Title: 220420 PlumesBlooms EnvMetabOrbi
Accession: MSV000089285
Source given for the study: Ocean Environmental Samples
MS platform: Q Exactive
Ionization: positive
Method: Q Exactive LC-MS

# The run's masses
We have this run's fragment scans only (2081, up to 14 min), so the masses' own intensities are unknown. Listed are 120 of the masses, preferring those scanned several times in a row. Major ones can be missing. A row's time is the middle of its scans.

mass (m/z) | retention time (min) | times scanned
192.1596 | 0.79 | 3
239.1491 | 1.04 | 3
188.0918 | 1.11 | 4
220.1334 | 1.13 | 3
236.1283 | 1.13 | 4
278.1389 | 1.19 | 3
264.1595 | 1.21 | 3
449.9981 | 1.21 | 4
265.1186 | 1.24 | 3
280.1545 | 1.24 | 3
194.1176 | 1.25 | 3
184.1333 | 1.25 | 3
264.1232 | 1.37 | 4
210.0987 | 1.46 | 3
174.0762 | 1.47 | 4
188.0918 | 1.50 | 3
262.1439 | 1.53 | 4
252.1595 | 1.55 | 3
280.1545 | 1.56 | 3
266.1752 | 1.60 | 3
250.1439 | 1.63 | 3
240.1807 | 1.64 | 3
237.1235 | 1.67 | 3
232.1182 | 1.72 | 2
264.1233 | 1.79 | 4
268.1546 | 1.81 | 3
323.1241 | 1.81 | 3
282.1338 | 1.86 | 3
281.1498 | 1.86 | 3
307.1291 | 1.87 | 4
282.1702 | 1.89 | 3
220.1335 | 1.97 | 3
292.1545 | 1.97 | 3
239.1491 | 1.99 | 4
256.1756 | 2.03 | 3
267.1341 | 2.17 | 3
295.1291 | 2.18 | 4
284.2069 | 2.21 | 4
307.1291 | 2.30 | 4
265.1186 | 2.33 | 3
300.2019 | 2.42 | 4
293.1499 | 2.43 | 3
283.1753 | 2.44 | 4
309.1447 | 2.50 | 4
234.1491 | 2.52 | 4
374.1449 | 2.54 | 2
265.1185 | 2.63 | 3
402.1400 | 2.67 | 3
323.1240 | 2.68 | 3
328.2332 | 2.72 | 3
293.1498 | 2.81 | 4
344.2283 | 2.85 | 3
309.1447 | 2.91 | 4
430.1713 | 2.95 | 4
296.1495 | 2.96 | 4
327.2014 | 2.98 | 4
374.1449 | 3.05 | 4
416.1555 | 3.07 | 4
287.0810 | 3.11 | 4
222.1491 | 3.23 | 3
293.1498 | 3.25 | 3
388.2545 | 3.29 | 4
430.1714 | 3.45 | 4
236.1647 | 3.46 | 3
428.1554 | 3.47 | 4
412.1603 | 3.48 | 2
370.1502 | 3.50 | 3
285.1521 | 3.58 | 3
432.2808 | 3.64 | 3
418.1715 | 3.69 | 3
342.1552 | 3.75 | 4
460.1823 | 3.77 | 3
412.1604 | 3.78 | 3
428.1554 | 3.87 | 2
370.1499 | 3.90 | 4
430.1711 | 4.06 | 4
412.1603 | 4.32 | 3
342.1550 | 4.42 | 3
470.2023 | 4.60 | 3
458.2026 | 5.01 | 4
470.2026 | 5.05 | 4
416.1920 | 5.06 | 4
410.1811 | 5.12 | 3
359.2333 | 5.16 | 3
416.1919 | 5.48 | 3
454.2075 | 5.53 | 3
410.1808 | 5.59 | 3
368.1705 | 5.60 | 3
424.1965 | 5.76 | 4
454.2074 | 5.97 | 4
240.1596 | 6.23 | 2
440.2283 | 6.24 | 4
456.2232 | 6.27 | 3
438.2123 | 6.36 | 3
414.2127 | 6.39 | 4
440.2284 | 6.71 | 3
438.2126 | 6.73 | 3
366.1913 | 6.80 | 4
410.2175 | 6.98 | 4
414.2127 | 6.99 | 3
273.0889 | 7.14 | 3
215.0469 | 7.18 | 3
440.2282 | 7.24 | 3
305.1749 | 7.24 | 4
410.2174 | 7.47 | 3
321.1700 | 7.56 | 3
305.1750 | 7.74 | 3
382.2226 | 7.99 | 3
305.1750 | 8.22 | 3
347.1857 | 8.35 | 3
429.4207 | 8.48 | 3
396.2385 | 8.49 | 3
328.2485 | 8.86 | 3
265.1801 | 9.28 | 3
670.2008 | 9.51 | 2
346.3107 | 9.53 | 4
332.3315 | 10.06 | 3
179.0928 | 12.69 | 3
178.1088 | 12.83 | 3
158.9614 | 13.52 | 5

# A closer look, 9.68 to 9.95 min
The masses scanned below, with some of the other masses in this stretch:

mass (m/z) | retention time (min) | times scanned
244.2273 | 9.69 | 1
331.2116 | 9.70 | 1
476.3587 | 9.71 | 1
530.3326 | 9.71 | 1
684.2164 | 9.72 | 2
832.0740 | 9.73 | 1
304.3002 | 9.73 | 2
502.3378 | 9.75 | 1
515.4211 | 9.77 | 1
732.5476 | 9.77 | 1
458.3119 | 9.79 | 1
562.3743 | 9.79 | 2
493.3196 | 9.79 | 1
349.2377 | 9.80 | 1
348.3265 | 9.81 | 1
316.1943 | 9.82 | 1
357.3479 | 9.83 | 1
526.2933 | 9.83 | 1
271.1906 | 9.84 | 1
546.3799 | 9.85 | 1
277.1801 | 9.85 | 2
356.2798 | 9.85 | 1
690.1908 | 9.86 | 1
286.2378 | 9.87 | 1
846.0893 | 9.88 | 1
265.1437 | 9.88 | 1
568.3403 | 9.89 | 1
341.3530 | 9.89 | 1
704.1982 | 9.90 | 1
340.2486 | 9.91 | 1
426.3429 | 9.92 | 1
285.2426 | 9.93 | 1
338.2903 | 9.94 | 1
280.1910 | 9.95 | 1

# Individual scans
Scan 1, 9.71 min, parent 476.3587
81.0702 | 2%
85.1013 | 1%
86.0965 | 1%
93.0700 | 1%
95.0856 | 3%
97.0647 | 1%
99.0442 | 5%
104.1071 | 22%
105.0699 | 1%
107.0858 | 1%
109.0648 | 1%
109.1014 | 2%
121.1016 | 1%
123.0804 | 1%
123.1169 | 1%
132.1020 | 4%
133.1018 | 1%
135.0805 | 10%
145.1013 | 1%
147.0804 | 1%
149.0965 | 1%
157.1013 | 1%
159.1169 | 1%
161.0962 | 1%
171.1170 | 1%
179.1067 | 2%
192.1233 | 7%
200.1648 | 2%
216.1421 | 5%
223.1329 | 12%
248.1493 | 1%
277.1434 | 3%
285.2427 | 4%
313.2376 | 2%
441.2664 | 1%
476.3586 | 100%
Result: Ion formula probably C25H50NO7+. A better scan would help confirm this. Confidence 0.71.
Possible structures for C25H49NO7 [M+H]+ (probability): CCCCCCCCCCCCCCC(=O)OCC(O)COC(OCC[N+](C)(C)C)C(=O)[O-] 0.29 | none of these 0.71
Annotated peaks: m/z 81.0702 C6H9+ | m/z 85.1013 C6H13+ | m/z 93.0700 C7H9+ | m/z 95.0856 C7H11+ | m/z 97.0647 C6H9O+ | m/z 99.0442 C5H7O2+ | m/z 104.1071 C5H14NO+ | m/z 105.0699 C8H9+ | m/z 107.0858 C8H11+ | m/z 109.0648 C7H9O+ | m/z 109.1014 C8H13+ | m/z 121.1016 C9H13+ | m/z 123.0804 C8H11O+ | m/z 123.1169 C9H15+ | m/z 132.1020 C6H14NO2+ | m/z 133.1018 C10H13+ | m/z 135.0805 C9H11O+ | m/z 145.1013 C11H13+ | m/z 147.0804 C10H11O+ | m/z 149.0965 C10H13O+ | m/z 159.1169 C12H15+ | m/z 161.0962 C11H13O+ | m/z 171.1170 C13H15+ | m/z 179.1067 C11H15O2+ | m/z 192.1233 C8H18NO4+ | m/z 200.1648 C11H22NO2+ | m/z 223.1329 C13H19O3+ | m/z 248.1493 C11H22NO5+ | m/z 285.2427 C17H33O3+ | m/z 313.2376 C18H33O4+ | m/z 476.3586 C25H50NO7+ (precursor)

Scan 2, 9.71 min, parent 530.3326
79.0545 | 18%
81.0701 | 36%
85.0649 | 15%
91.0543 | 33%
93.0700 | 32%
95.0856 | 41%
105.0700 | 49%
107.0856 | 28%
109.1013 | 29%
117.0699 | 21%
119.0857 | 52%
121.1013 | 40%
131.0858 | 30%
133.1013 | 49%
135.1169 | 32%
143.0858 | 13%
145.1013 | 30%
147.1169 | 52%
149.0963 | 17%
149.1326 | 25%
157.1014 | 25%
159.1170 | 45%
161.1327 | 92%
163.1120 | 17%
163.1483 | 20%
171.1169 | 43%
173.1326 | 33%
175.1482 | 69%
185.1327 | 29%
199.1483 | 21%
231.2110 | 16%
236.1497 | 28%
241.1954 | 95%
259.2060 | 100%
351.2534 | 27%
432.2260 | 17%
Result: Ion formula C27H48NO9+; adduct and structure open. Confidence 0.97.
Annotated peaks: m/z 79.0545 C6H7+ | m/z 81.0701 C6H9+ | m/z 85.0649 C5H9O+ | m/z 91.0543 C7H7+ | m/z 93.0700 C7H9+ | m/z 95.0856 C7H11+ | m/z 105.0700 C8H9+ | m/z 107.0856 C8H11+ | m/z 109.1013 C8H13+ | m/z 117.0699 C9H9+ | m/z 119.0857 C9H11+ | m/z 121.1013 C9H13+ | m/z 131.0858 C10H11+ | m/z 133.1013 C10H13+ | m/z 135.1169 C10H15+ | m/z 143.0858 C11H11+ | m/z 145.1013 C11H13+ | m/z 147.1169 C11H15+ | m/z 149.0963 C10H13O+ | m/z 149.1326 C11H17+ | m/z 157.1014 C12H13+ | m/z 159.1170 C12H15+ | m/z 161.1327 C12H17+ | m/z 163.1120 C11H15O+ | m/z 163.1483 C12H19+ | m/z 171.1169 C13H15+ | m/z 173.1326 C13H17+ | m/z 175.1482 C13H19+ | m/z 185.1327 C14H17+ | m/z 199.1483 C15H19+ | m/z 231.2110 C17H27+ | m/z 236.1497 C10H22NO5+ | m/z 241.1954 C18H25+ | m/z 259.2060 C18H27O+ | m/z 351.2534 C21H35O4+

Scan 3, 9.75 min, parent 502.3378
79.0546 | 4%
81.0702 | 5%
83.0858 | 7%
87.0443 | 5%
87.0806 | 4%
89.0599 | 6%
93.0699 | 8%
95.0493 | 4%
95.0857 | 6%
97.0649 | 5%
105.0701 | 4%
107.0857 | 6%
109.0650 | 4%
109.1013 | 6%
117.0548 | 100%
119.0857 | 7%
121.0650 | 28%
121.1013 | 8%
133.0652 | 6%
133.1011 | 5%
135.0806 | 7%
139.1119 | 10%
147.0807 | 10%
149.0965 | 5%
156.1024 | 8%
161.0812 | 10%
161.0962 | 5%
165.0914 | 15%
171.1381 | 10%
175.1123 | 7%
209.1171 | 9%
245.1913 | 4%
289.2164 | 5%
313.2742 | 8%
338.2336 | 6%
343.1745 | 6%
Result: C26H48NO8+; most likely C26H44O8 as [M+NH4]+. No structure assigned. Confidence 0.97.
Annotated peaks: m/z 79.0546 C6H7+ | m/z 81.0702 C6H9+ | m/z 83.0858 C6H11+ | m/z 87.0443 C4H7O2+ | m/z 89.0599 C4H9O2+ | m/z 93.0699 C7H9+ | m/z 95.0493 C6H7O+ | m/z 95.0857 C7H11+ | m/z 97.0649 C6H9O+ | m/z 105.0701 C8H9+ | m/z 107.0857 C8H11+ | m/z 109.1013 C8H13+ | m/z 117.0548 C5H9O3+ | m/z 119.0857 C9H11+ | m/z 121.0650 C8H9O+ | m/z 121.1013 C9H13+ | m/z 133.0652 C9H9O+ | m/z 133.1011 C10H13+ | m/z 135.0806 C9H11O+ | m/z 139.1119 C9H15O+ | m/z 147.0807 C10H11O+ | m/z 149.0965 C10H13O+ | m/z 156.1024 C8H14NO2+ | m/z 161.0812 C7H13O4+ | m/z 161.0962 C11H13O+ | m/z 165.0914 C10H13O2+ | m/z 171.1381 C10H19O2+ | m/z 175.1123 C12H15O+ | m/z 209.1171 C12H17O3+ | m/z 245.1913 C17H25O+ | m/z 313.2742 C19H37O3+ | m/z 338.2336 C19H32NO4+

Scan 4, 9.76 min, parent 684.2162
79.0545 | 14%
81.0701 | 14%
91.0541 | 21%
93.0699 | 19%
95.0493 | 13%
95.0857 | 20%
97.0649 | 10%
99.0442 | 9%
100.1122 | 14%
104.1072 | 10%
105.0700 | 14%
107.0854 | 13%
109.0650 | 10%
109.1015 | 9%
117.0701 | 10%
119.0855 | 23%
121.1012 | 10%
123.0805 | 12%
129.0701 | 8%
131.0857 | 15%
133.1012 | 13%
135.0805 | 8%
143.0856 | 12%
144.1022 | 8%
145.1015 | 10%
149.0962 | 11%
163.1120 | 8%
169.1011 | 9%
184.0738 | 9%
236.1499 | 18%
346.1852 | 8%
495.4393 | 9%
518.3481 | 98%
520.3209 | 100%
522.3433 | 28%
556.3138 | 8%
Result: By mass alone: 169.1011 C13H13+, 163.1120 C11H15O+, 149.0962 C10H13O+, 145.1015 C11H13+, 144.1022 C7H14NO2+, 143.0856 C11H11+, 135.0805 C9H11O+, 133.1012 C10H13+, 131.0857 C10H11+, 129.0701 C10H9+, 123.0805 C8H11O+, 121.1012 C9H13+, 119.0855 C9H11+, 117.0701 C9H9+, 109.1015 C8H13+, 109.0650 C7H9O+, 107.0854 C8H11+, 105.0700 C8H9+, 104.1072 C5H14NO+, 100.1122 C6H14N+, 99.0442 C5H7O2+, 97.0649 C6H9O+, 95.0857 C7H11+, 95.0493 C6H7O+, 93.0699 C7H9+, 91.0541 C7H7+, 81.0701 C6H9+, 79.0545 C6H7+. No formula scored well. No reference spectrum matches.

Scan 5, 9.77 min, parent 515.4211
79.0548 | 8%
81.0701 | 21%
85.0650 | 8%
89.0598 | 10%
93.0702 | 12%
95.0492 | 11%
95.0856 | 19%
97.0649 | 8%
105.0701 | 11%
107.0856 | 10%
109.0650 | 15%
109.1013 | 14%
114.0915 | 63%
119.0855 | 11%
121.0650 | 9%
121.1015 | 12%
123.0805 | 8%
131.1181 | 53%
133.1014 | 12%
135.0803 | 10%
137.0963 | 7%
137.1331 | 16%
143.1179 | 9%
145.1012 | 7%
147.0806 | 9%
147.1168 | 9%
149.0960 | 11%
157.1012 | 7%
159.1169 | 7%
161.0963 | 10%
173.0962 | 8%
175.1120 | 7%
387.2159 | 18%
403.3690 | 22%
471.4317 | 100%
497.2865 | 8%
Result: C32H55N2O3+; most likely C32H54N2O3 as [M+H]+. No structure assigned. Confidence 0.86.
Annotated peaks: m/z 79.0548 C6H7+ | m/z 81.0701 C6H9+ | m/z 85.0650 C5H9O+ | m/z 93.0702 C7H9+ | m/z 95.0492 C6H7O+ | m/z 95.0856 C7H11+ | m/z 97.0649 C6H9O+ | m/z 105.0701 C8H9+ | m/z 107.0856 C8H11+ | m/z 109.0650 C7H9O+ | m/z 109.1013 C8H13+ | m/z 114.0915 C6H12NO+ | m/z 119.0855 C9H11+ | m/z 121.0650 C8H9O+ | m/z 121.1015 C9H13+ | m/z 123.0805 C8H11O+ | m/z 131.1181 C6H15N2O+ | m/z 133.1014 C10H13+ | m/z 135.0803 C9H11O+ | m/z 137.0963 C9H13O+ | m/z 137.1331 C10H17+ | m/z 143.1179 C7H15N2O+ | m/z 145.1012 C11H13+ | m/z 147.0806 C10H11O+ | m/z 147.1168 C11H15+ | m/z 149.0960 C10H13O+ | m/z 157.1012 C12H13+ | m/z 159.1169 C12H15+ | m/z 161.0963 C11H13O+ | m/z 173.0962 C12H13O+ | m/z 175.1120 C12H15O+ | m/z 403.3690 C26H47N2O+ | m/z 471.4317 C31H55N2O+ (CO2 lost)

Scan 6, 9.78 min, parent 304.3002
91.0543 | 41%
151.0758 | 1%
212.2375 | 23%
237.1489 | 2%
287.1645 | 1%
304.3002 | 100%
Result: Ion formula C21H38N+; adduct and structure open. Confidence 1.00.
Annotated peaks: m/z 91.0543 C7H7+ | m/z 212.2375 C14H30N+ (C7H8 lost) | m/z 304.3002 C21H38N+ (precursor)

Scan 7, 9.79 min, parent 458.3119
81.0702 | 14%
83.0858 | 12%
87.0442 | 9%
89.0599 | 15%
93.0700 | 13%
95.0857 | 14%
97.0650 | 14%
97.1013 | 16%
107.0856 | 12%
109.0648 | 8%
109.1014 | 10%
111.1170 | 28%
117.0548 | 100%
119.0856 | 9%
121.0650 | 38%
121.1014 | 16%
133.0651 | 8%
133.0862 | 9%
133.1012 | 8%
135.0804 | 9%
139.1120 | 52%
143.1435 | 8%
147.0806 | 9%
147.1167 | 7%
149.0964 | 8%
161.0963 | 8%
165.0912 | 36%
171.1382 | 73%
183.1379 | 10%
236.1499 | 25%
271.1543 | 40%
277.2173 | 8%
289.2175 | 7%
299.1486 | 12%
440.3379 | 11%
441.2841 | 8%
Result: Ion formula C24H44NO7+; adduct and structure open. Confidence 1.00.
Annotated peaks: m/z 81.0702 C6H9+ | m/z 83.0858 C6H11+ | m/z 87.0442 C4H7O2+ | m/z 93.0700 C7H9+ | m/z 95.0857 C7H11+ | m/z 97.0650 C6H9O+ | m/z 97.1013 C7H13+ | m/z 107.0856 C8H11+ | m/z 109.0648 C7H9O+ | m/z 109.1014 C8H13+ | m/z 111.1170 C8H15+ | m/z 117.0548 C5H9O3+ | m/z 119.0856 C9H11+ | m/z 121.0650 C8H9O+ | m/z 121.1014 C9H13+ | m/z 133.0651 C9H9O+ | m/z 133.1012 C10H13+ | m/z 135.0804 C9H11O+ | m/z 139.1120 C9H15O+ | m/z 143.1435 C9H19O+ | m/z 147.0806 C10H11O+ | m/z 147.1167 C11H15+ | m/z 149.0964 C10H13O+ | m/z 161.0963 C11H13O+ | m/z 165.0912 C10H13O2+ | m/z 171.1382 C10H19O2+ | m/z 183.1379 C11H19O2+ | m/z 236.1499 C10H22NO5+ | m/z 271.1543 C14H23O5+ | m/z 277.2173 C18H29O2+ | m/z 299.1486 C15H23O6+ | m/z 441.2841 C24H41O7+ (NH3 lost)

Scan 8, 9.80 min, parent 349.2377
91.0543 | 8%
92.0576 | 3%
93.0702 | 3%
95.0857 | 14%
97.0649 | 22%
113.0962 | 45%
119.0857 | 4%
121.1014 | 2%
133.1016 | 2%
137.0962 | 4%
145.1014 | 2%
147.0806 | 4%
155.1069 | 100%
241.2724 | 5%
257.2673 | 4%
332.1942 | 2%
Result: C21H33O4+; most likely C21H32O4 as [M+H]+. No structure assigned. Confidence 0.86.
Annotated peaks: m/z 91.0543 C7H7+ | m/z 95.0857 C7H11+ | m/z 97.0649 C6H9O+ | m/z 113.0962 C7H13O+ | m/z 119.0857 C9H11+ | m/z 155.1069 C9H15O2+

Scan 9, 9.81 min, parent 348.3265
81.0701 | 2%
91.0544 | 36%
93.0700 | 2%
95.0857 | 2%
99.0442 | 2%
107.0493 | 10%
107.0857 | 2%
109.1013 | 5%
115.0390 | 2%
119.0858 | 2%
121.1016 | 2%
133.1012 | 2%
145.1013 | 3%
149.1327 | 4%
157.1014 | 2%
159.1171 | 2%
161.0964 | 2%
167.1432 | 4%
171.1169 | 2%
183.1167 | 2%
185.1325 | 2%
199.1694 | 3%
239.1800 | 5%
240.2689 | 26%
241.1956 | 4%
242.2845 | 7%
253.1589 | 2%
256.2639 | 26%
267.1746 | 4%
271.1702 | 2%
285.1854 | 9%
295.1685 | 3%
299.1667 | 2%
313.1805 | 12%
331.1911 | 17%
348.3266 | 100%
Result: C23H42NO+; most likely C23H42NO as [M]+. No structure assigned. Confidence 0.84. Likely class: Benzene and substituted derivatives.
Possible structures for C23H42NO [M]+ (probability): CCCCCCCCCCCCC(O)C[N+](C)(C)Cc1ccccc1 (in silico) 0.11 | none of these 0.89
Annotated peaks: m/z 81.0701 C6H9+ | m/z 91.0544 C7H7+ | m/z 93.0700 C7H9+ | m/z 95.0857 C7H11+ | m/z 107.0493 C7H7O+ | m/z 107.0857 C8H11+ | m/z 109.1013 C8H13+ | m/z 119.0858 C9H11+ | m/z 121.1016 C9H13+ | m/z 133.1012 C10H13+ | m/z 145.1013 C11H13+ | m/z 149.1327 C11H17+ | m/z 157.1014 C12H13+ | m/z 159.1171 C12H15+ | m/z 161.0964 C11H13O+ | m/z 167.1432 C11H19O+ | m/z 171.1169 C13H15+ | m/z 185.1325 C14H17+ | m/z 240.2689 C16H34N+ | m/z 242.2845 C16H36N+ | m/z 256.2639 C16H34NO+ (C7H8 lost) | m/z 348.3266 C23H42NO+ (precursor)

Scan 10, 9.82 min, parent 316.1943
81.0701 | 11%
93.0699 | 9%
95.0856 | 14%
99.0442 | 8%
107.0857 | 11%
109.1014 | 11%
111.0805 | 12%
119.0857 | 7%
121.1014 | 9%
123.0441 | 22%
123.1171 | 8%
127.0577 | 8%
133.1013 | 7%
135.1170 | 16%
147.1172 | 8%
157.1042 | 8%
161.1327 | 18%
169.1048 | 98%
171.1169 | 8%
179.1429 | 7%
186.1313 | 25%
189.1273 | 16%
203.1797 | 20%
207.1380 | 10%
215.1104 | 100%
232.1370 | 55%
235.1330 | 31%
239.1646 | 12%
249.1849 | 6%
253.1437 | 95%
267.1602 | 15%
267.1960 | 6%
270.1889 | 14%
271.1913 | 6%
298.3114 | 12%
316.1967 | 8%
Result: C16H30NO3S+; most likely C16H29NO3S as [M+H]+. No structure assigned. Confidence 0.82.
Annotated peaks: m/z 81.0701 C6H9+ | m/z 93.0699 C7H9+ | m/z 95.0856 C7H11+ | m/z 99.0442 C5H7O2+ | m/z 107.0857 C8H11+ | m/z 109.1014 C8H13+ | m/z 111.0805 C7H11O+ | m/z 119.0857 C9H11+ | m/z 121.1014 C9H13+ | m/z 123.0441 C7H7O2+ | m/z 123.1171 C9H15+ | m/z 127.0577 C7H11S+ | m/z 133.1013 C10H13+ | m/z 135.1170 C10H15+ | m/z 147.1172 C11H15+ | m/z 157.1042 C9H17S+ | m/z 161.1327 C12H17+ | m/z 169.1048 C10H17S+ | m/z 171.1169 C13H15+ | m/z 179.1429 C12H19O+ | m/z 186.1313 C10H20NS+ | m/z 189.1273 C13H17O+ | m/z 203.1797 C15H23+ | m/z 207.1380 C13H19O2+ | m/z 215.1104 C11H19O2S+ | m/z 232.1370 C11H22NO2S+ (C5H8O lost) | m/z 239.1646 C14H23O3+ (C2H7NS lost) | m/z 249.1849 C16H25O2+ | m/z 267.1960 C16H27O3+ (H3NS lost) | m/z 270.1889 C15H28NOS+ (CH2O2 lost) | m/z 316.1967 C16H30NO3S+ (precursor)

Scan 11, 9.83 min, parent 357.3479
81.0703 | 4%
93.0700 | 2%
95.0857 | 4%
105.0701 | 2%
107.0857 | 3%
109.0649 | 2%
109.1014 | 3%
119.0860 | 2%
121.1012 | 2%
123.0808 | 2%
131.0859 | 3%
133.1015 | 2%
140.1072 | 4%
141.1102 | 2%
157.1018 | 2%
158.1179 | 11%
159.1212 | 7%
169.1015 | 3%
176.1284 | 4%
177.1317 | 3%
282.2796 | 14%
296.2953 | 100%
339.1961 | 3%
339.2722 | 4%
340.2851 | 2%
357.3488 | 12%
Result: By mass alone: 158.1179 C8H16NO2+. Formula candidates: C21H45N2O2+, score 0.48. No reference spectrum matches.

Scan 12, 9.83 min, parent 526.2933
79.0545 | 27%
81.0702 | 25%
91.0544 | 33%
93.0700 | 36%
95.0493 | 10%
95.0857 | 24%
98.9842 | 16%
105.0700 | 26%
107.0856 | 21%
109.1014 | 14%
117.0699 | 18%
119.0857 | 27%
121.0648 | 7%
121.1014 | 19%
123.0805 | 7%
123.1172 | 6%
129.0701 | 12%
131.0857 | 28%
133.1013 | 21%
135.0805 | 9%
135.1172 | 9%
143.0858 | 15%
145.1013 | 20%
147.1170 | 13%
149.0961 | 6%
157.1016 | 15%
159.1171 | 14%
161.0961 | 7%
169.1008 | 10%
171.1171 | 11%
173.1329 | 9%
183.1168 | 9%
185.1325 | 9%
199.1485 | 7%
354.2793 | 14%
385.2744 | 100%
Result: LPE 22:6, C27H44NO7P, [M+H]+; lysophosphatidylethanolamine by its class-specific fragments. The chain is known only by its carbons and double bonds.
Annotated peaks: m/z 79.0545 C6H7+ | m/z 81.0702 C6H9+ | m/z 91.0544 C7H7+ | m/z 93.0700 C7H9+ | m/z 95.0493 C6H7O+ | m/z 95.0857 C7H11+ | m/z 98.9842 H4O4P+ | m/z 105.0700 C8H9+ | m/z 107.0856 C8H11+ | m/z 109.1014 C8H13+ | m/z 117.0699 C9H9+ | m/z 119.0857 C9H11+ | m/z 121.0648 C8H9O+ | m/z 121.1014 C9H13+ | m/z 123.0805 C8H11O+ | m/z 123.1172 C9H15+ | m/z 129.0701 C10H9+ | m/z 131.0857 C10H11+ | m/z 133.1013 C10H13+ | m/z 135.0805 C9H11O+ | m/z 135.1172 C10H15+ | m/z 143.0858 C11H11+ | m/z 145.1013 C11H13+ | m/z 147.1170 C11H15+ | m/z 149.0961 C10H13O+ | m/z 157.1016 C12H13+ | m/z 159.1171 C12H15+ | m/z 161.0961 C11H13O+ | m/z 169.1008 C13H13+ | m/z 171.1171 C13H15+ | m/z 173.1329 C13H17+ | m/z 183.1168 C14H15+ | m/z 185.1325 C14H17+ | m/z 199.1485 C15H19+ | m/z 354.2793 C24H36NO+ | m/z 385.2744 C25H37O3+

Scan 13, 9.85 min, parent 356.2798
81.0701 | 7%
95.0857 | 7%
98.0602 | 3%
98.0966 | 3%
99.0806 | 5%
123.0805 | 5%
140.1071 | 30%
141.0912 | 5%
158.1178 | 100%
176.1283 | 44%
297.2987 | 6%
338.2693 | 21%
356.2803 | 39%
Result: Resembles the [M+H]+ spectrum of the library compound (CC(C)CC1NC(=O)CCCCCCCC(C)OC(=O)CC1O, m/z 328.2482); the precursor differs by +C2H4. So [M+H]+ of C20H37NO4. The formula is firmer than the structure.
Annotated peaks: m/z 123.0805 C8H11O+ | m/z 140.1071 C8H14NO+ | m/z 158.1178 C8H16NO2+ | m/z 176.1283 C8H18NO3+ | m/z 338.2693 C20H36NO3+ (H2O lost) | m/z 356.2803 C20H38NO4+ (precursor)

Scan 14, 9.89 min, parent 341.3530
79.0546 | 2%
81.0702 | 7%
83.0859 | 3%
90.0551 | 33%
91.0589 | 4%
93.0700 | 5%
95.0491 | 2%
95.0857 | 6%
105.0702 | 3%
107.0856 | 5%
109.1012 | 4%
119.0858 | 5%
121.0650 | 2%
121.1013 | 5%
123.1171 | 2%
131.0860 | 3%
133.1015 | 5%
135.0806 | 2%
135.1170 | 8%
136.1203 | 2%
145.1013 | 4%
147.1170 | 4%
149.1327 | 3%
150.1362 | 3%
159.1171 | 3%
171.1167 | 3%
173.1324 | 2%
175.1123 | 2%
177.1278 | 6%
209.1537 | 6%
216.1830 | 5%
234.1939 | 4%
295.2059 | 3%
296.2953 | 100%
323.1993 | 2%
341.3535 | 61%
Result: Ion formula probably C21H45N2O+. This spectrum alone may not be enough to confirm it. Confidence 0.57.
Possible structures for C21H44N2O [M+H]+ (probability): 1-dodecyl-3-octylurea, CCCCCCCCCCCCNC(=O)NCCCCCCCC 0.30 | none of these 0.70
Annotated peaks: m/z 81.0702 C6H9+ | m/z 93.0700 C7H9+ | m/z 95.0857 C7H11+ | m/z 107.0856 C8H11+ | m/z 119.0858 C9H11+ | m/z 121.1013 C9H13+ | m/z 133.1015 C10H13+ | m/z 135.1170 C10H15+ | m/z 296.2953 C19H38NO+ (C2H7N lost) | m/z 341.3535 C21H45N2O+ (precursor)

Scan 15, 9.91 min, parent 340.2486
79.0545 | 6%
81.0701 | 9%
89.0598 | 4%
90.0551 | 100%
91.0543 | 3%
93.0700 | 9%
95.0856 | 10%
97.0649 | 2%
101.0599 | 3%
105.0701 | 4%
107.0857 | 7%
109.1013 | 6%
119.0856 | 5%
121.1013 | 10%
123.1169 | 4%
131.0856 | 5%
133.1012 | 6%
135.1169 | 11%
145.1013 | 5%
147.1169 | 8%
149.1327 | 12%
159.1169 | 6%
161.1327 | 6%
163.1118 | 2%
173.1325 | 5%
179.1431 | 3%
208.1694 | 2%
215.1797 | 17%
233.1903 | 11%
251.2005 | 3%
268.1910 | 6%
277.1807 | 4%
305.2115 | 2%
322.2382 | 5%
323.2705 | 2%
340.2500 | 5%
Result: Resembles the [M+H]+ spectrum of FA 17:2 amide of alanine (m/z 338.2690); the precursor differs by +O -CH2. Likely C19H33NO4, observed as [M+H]+. The scaffold is a hypothesis.
Annotated peaks: m/z 79.0545 C6H7+ | m/z 81.0701 C6H9+ | m/z 90.0551 C3H8NO2+ | m/z 91.0543 C7H7+ | m/z 93.0700 C7H9+ | m/z 95.0856 C7H11+ | m/z 97.0649 C6H9O+ | m/z 105.0701 C8H9+ | m/z 107.0857 C8H11+ | m/z 109.1013 C8H13+ | m/z 119.0856 C9H11+ | m/z 121.1013 C9H13+ | m/z 123.1169 C9H15+ | m/z 133.1012 C10H13+ | m/z 135.1169 C10H15+ | m/z 147.1169 C11H15+ | m/z 149.1327 C11H17+ | m/z 161.1327 C12H17+ | m/z 163.1118 C11H15O+ | m/z 233.1903 C16H25O+ | m/z 251.2005 C16H27O2+ (C3H7NO2 lost) | m/z 340.2500 C19H34NO4+ (precursor)

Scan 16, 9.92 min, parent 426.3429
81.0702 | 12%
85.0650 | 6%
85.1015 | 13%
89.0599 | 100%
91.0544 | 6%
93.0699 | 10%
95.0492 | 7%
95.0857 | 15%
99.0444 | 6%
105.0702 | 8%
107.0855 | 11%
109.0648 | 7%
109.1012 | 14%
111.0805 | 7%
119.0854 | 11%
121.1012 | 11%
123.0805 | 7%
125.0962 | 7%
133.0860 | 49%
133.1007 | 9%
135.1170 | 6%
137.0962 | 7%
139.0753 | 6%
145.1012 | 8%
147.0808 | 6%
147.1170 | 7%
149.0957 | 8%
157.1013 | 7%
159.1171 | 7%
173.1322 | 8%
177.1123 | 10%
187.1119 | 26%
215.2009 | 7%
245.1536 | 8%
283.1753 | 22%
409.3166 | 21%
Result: C21H48NO7+; most likely C21H44O7 as [M+NH4]+. No structure assigned. Confidence 0.95.
Possible structures for C21H44O7 [M+NH4]+ (probability): CCCCCCCCCOCCOCCOCCOCCOCCOCCO 0.49 | none of these 0.51
Annotated peaks: m/z 81.0702 C6H9+ | m/z 85.0650 C5H9O+ | m/z 85.1015 C6H13+ | m/z 89.0599 C4H9O2+ | m/z 91.0544 C7H7+ | m/z 93.0699 C7H9+ | m/z 95.0492 C6H7O+ | m/z 95.0857 C7H11+ | m/z 99.0444 C5H7O2+ | m/z 105.0702 C8H9+ | m/z 107.0855 C8H11+ | m/z 109.0648 C7H9O+ | m/z 109.1012 C8H13+ | m/z 111.0805 C7H11O+ | m/z 119.0854 C9H11+ | m/z 121.1012 C9H13+ | m/z 123.0805 C8H11O+ | m/z 125.0962 C8H13O+ | m/z 133.0860 C6H13O3+ | m/z 133.1007 C10H13+ | m/z 135.1170 C10H15+ | m/z 137.0962 C9H13O+ | m/z 139.0753 C8H11O2+ | m/z 145.1012 C11H13+ | m/z 147.0808 C10H11O+ | m/z 147.1170 C11H15+ | m/z 149.0957 C10H13O+ | m/z 157.1013 C12H13+ | m/z 159.1171 C12H15+ | m/z 173.1322 C13H17+ | m/z 177.1123 C8H17O4+ | m/z 187.1119 C13H15O+ | m/z 215.2009 C13H27O2+ | m/z 283.1753 C12H27O7+ | m/z 409.3166 C21H45O7+ (NH3 lost)

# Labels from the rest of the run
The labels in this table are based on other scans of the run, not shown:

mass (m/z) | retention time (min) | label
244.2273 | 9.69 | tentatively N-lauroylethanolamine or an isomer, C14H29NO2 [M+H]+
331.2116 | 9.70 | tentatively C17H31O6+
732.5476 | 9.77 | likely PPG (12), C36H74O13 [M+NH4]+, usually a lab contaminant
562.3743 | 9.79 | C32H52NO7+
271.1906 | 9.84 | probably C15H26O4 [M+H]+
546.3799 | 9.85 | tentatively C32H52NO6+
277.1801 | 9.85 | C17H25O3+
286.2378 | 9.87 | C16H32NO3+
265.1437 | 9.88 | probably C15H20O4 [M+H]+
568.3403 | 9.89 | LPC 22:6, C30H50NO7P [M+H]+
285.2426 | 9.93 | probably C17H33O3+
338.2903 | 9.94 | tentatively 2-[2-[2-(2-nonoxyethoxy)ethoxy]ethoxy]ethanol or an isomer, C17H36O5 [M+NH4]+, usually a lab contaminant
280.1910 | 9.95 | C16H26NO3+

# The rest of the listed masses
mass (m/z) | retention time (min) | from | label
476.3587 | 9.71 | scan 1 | tentatively C25H50NO7+
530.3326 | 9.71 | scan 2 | C27H48NO9+
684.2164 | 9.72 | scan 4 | not assigned
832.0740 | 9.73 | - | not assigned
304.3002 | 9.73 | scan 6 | C21H38N+
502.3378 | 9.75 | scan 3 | probably C26H44O8 [M+NH4]+
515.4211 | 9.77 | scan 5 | probably C32H54N2O3 [M+H]+
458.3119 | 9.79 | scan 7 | C24H44NO7+
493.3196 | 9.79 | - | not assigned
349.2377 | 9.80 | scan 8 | probably C21H32O4 [M+H]+
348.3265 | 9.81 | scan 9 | probably C23H42NO [M]+
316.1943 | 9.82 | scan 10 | probably C16H29NO3S [M+H]+
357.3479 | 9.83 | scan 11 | not assigned
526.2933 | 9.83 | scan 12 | LPE 22:6, C27H44NO7P [M+H]+
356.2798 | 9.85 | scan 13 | probably C20H37NO4 [M+H]+
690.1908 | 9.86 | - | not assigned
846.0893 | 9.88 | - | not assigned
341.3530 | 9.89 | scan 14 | tentatively C21H45N2O+
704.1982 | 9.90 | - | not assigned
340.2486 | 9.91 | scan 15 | probably C19H33NO4 [M+H]+
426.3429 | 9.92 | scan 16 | probably C21H44O7 [M+NH4]+